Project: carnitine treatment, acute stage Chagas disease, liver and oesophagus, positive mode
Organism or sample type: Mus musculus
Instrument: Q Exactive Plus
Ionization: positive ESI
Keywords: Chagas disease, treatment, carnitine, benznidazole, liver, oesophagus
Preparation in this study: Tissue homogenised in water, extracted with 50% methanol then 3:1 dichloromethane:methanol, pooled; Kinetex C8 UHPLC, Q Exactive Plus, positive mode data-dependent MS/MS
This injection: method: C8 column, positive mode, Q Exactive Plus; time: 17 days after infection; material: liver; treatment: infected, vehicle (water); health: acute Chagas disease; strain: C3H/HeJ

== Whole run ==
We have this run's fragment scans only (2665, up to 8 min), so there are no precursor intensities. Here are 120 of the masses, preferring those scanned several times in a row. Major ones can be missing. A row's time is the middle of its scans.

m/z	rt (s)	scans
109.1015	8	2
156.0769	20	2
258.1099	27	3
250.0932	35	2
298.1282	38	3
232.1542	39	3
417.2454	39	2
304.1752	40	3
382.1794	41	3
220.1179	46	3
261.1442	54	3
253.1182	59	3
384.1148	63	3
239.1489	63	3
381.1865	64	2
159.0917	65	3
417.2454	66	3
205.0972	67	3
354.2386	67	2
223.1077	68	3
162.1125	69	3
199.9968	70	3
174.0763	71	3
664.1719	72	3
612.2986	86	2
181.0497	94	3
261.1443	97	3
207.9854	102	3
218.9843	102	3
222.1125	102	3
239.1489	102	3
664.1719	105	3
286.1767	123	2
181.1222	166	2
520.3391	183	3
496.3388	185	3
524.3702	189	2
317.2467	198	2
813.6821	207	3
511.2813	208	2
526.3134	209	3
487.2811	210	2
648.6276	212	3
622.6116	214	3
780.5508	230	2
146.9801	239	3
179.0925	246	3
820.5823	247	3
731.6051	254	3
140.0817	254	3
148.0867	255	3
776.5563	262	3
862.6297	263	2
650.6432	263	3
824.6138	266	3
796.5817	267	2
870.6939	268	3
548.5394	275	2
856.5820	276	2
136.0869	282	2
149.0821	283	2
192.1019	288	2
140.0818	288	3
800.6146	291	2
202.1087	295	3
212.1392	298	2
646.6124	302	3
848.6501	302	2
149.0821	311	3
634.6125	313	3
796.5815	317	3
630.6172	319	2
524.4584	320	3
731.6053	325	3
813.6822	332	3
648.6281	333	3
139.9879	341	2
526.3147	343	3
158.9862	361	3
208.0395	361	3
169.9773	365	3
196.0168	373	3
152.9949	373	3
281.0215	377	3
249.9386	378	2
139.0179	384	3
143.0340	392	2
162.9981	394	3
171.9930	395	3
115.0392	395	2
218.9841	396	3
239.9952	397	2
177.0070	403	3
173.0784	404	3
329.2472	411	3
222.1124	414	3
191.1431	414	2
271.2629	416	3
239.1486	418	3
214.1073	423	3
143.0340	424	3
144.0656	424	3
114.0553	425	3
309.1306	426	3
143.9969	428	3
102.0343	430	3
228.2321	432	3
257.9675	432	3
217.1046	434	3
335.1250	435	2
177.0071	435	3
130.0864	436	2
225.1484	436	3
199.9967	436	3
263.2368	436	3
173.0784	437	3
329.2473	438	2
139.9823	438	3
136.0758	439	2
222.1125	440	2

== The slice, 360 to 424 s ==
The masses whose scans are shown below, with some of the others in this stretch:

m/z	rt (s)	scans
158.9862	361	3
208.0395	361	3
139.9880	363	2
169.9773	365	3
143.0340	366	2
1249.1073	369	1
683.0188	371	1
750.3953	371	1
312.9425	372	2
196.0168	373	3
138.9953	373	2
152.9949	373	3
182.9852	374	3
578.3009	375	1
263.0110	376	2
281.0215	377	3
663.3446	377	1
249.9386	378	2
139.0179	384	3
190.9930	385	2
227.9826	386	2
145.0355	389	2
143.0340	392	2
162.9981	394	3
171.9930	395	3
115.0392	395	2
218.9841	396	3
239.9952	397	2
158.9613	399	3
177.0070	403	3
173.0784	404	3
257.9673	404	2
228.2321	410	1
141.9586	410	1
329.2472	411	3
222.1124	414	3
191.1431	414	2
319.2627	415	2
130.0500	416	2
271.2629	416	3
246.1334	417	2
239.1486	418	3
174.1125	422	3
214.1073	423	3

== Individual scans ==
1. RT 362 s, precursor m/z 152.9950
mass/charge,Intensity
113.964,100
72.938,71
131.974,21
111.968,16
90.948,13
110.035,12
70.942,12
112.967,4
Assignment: Likely inorganic or metal-containing ion. Confidence 0.80.

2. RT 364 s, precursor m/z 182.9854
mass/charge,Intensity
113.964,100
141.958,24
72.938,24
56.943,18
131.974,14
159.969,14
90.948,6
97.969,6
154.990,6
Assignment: Likely inorganic or metal-containing ion. Confidence 0.80.

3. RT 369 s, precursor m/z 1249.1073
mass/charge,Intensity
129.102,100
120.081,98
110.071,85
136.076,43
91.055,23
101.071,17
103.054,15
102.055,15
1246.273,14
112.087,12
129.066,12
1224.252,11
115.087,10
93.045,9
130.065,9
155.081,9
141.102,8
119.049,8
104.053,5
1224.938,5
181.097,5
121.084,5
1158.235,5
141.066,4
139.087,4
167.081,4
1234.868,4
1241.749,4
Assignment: Fragments with one fitting formula: 130.065 C9H8N+, 129.066 C5H9N2O2+, 120.081 C8H10N+, 115.087 C5H11N2O+, 103.054 C8H7+, 102.055 C4H8NO2+, 101.071 C4H9N2O+, 91.055 C7H7+. Possible markers: 120.081 (phenylalanine immonium), 91.055 (benzyl or tropylium). No formula scored well. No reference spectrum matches.

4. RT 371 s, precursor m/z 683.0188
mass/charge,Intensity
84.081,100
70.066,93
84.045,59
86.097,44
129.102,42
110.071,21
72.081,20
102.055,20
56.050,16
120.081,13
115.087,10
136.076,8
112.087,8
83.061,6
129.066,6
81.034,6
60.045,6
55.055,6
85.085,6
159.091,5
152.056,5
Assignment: Fragments with one fitting formula: 129.066 C5H9N2O2+, 120.081 C8H10N+, 115.087 C5H11N2O+, 102.055 C4H8NO2+, 86.097 C5H12N+, 84.081 C5H10N+, 84.045 C4H6NO+, 83.061 C4H7N2+, 81.034 C5H5O+, 72.081 C4H10N+, 70.066 C4H8N+, 60.045 C2H6NO+, 56.050 C3H6N+, 55.055 C4H7+. Possible markers: 86.097 (leucine or isoleucine immonium), 84.081 (lysine or pipecolate immonium), 84.045 (glutamate or glutamine fragment). No formula scored well. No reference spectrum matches.

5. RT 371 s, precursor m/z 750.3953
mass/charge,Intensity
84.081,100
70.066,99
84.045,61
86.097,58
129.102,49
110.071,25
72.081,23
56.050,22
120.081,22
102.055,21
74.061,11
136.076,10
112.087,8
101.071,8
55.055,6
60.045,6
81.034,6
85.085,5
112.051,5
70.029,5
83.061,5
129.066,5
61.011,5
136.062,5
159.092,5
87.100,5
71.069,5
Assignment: Fragments with one fitting formula: 129.066 C5H9N2O2+, 120.081 C8H10N+, 102.055 C4H8NO2+, 101.071 C4H9N2O+, 86.097 C5H12N+, 84.081 C5H10N+, 84.045 C4H6NO+, 83.061 C4H7N2+, 81.034 C5H5O+, 74.061 C3H8NO+, 72.081 C4H10N+, 70.066 C4H8N+, 70.029 C3H4NO+, 60.045 C2H6NO+, 56.050 C3H6N+, 55.055 C4H7+. Possible markers: 120.081 (phenylalanine immonium), 86.097 (leucine or isoleucine immonium), 84.081 (lysine or pipecolate immonium). No formula scored well. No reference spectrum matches.

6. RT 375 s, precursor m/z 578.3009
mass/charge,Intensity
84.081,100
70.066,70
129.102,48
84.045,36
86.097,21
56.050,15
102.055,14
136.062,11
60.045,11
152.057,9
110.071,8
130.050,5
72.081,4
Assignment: Fragments with one fitting formula: 102.055 C4H8NO2+, 86.097 C5H12N+, 84.081 C5H10N+, 84.045 C4H6NO+, 70.066 C4H8N+, 60.045 C2H6NO+, 56.050 C3H6N+. Possible markers: 86.097 (leucine or isoleucine immonium), 84.081 (lysine or pipecolate immonium), 84.045 (glutamate or glutamine fragment). No formula scored well. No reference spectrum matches.

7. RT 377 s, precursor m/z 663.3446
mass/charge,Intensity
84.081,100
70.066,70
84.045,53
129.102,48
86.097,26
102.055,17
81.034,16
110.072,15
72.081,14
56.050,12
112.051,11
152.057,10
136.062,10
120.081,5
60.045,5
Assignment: Fragments with one fitting formula: 120.081 C8H10N+, 102.055 C4H8NO2+, 86.097 C5H12N+, 84.081 C5H10N+, 84.045 C4H6NO+, 81.034 C5H5O+, 72.081 C4H10N+, 70.066 C4H8N+, 60.045 C2H6NO+, 56.050 C3H6N+. Possible markers: 86.097 (leucine or isoleucine immonium), 84.081 (lysine or pipecolate immonium), 84.045 (glutamate or glutamine fragment). No formula scored well. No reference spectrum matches.

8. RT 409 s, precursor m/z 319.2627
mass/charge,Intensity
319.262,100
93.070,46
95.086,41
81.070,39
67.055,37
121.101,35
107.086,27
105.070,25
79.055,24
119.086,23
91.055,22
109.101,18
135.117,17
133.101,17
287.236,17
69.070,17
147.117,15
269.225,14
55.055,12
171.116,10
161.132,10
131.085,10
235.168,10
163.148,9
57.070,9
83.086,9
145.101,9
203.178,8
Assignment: A weak lead: FA 20:3;O methyl ester, C21H36O3, [M+H-H2O]+. Confidence 0.74.
Peak formulas, by exact mass:
- m/z 55.055 C4H7+
- m/z 57.070 C4H9+
- m/z 67.055 C5H7+
- m/z 69.070 C5H9+
- m/z 79.055 C6H7+
- m/z 81.070 C6H9+
- m/z 83.086 C6H11+
- m/z 91.055 C7H7+
- m/z 93.070 C7H9+
- m/z 95.086 C7H11+
- m/z 105.070 C8H9+
- m/z 107.086 C8H11+
- m/z 109.101 C8H13+
- m/z 119.086 C9H11+
- m/z 121.101 C9H13+
- m/z 131.085 C10H11+
- m/z 133.101 C10H13+
- m/z 135.117 C10H15+
- m/z 145.101 C11H13+
- m/z 147.117 C11H15+
- m/z 161.132 C12H17+
- m/z 163.148 C12H19+
- m/z 171.116 C13H15+
- m/z 269.225 C20H29+
- m/z 287.236 C20H31O+ loss of CH4O
- m/z 319.262 C21H35O2+ (precursor)

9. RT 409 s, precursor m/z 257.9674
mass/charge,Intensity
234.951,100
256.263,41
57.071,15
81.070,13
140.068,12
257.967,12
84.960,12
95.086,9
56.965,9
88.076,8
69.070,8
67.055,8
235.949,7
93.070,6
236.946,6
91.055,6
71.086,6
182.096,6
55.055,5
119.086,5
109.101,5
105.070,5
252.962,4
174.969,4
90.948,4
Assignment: Likely inorganic or metal-containing ion. A better scan would help confirm this. Confidence 0.77.

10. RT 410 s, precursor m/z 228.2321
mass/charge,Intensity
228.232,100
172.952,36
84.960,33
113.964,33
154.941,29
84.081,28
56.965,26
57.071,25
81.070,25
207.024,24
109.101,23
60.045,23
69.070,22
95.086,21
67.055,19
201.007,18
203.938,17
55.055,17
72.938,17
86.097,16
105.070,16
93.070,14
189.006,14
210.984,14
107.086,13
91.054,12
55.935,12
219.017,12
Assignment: Best ion formula, uncertain: C14H30NO+.

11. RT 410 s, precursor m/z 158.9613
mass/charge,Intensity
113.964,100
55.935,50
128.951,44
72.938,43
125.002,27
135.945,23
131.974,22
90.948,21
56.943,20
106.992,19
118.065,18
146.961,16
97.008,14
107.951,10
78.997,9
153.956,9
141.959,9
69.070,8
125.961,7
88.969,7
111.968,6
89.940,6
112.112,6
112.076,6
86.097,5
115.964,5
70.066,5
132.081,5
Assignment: Likely salt cluster ion. Confidence 0.80.

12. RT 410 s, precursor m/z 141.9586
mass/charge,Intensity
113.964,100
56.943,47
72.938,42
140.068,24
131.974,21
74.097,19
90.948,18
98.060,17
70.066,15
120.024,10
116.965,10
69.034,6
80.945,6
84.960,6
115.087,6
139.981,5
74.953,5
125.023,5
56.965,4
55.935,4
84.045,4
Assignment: Reads as iron adduct ion (FeC3H4NO2+). Confidence 0.97.

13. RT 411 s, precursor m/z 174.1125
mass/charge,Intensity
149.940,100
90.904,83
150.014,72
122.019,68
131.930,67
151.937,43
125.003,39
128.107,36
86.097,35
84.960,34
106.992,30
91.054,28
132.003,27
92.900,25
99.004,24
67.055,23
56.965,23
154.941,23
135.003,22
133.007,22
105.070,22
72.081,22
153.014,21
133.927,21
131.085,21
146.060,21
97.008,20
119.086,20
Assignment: Best ion formula, uncertain: C8H16NO3+. This spectrum alone may not be enough to confirm it. Much of the strong signal is not assigned to this ion.

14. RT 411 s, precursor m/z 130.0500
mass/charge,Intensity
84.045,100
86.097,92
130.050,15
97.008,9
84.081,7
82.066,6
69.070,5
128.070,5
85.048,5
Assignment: Likely Pyroglutamic acid, O=C1CCC(C(=O)O)N1 or a close isomer (C5H7NO3, [M+H]+). Confidence 0.78.
Peak formulas, by exact mass:
- m/z 84.045 C4H6NO+ loss of CH2O2
- m/z 130.050 C5H8NO3+ (precursor)
Possible structures for C5H7NO3 [M+H]+ (probability):
- Pyroglutamic acid, O=C1CCC(C(=O)O)N1 (0.42)
- 4-hydroxy-2,3-dihydro-1H-pyrrole-2-carboxylic acid, O=C(O)C1CC(O)=CN1 (0.03)
- other (0.55)

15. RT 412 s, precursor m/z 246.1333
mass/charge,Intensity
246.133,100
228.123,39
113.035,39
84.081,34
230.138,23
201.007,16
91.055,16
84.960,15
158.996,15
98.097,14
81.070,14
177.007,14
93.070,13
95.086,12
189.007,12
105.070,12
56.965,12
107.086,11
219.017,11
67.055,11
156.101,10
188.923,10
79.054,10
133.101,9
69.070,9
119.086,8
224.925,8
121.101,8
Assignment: Best ion formula, uncertain: C11H20NO5+. This ion alone may not settle the call. Confidence 0.86.
Peak formulas, by exact mass:
- m/z 67.055 C5H7+
- m/z 69.070 C5H9+
- m/z 79.054 C6H7+
- m/z 81.070 C6H9+
- m/z 84.081 C5H10N+
- m/z 91.055 C7H7+
- m/z 93.070 C7H9+
- m/z 95.086 C7H11+
- m/z 98.097 C6H12N+
- m/z 105.070 C8H9+
- m/z 107.086 C8H11+
- m/z 119.086 C9H11+
- m/z 121.101 C9H13+
- m/z 133.101 C10H13+
- m/z 156.101 C8H14NO2+ loss of C3H6O3
- m/z 228.123 C11H18NO4+ loss of H2O
- m/z 246.133 C11H20NO5+ (precursor)

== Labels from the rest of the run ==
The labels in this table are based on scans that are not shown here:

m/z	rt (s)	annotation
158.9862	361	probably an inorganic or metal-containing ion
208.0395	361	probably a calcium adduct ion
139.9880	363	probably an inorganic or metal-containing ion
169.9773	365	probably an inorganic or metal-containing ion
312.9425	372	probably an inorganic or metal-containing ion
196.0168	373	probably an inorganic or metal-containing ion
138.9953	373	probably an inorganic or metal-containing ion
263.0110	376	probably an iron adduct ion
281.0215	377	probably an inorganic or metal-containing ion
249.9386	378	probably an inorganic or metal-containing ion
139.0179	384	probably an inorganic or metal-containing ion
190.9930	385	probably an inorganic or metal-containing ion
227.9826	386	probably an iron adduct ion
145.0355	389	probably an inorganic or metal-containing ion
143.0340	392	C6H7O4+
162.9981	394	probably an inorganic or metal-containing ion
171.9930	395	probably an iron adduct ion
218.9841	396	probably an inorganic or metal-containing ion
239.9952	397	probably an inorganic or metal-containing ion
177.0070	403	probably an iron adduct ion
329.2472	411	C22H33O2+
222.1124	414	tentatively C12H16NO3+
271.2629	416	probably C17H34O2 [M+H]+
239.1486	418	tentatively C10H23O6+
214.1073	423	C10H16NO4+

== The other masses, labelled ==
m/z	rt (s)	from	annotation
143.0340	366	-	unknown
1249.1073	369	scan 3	unknown
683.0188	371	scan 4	unknown
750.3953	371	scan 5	unknown
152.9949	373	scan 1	probably an inorganic or metal-containing ion
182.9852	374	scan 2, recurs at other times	probably an inorganic or metal-containing ion (perhaps background, or a peak's tail)
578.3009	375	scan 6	unknown
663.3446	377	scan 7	unknown
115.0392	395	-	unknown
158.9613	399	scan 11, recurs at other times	probably a salt cluster ion (perhaps background, or a peak's tail)
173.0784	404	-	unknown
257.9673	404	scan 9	probably an inorganic or metal-containing ion
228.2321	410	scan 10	tentatively C14H30NO+
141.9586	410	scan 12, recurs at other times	probably an iron adduct ion (perhaps background, or a peak's tail)
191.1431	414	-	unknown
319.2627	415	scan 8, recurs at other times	tentatively FA 20:3;O methyl ester, C21H36O3 [M+H-H2O]+ (perhaps background, or a peak's tail)
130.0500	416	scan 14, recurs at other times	likely Pyroglutamic acid or an isomer, C5H7NO3 [M+H]+ (perhaps background, or a peak's tail)
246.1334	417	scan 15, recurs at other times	tentatively C11H20NO5+ (perhaps background, or a peak's tail)
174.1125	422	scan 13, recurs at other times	tentatively C8H16NO3+ (the spectrum may be mixed) (perhaps background, or a peak's tail)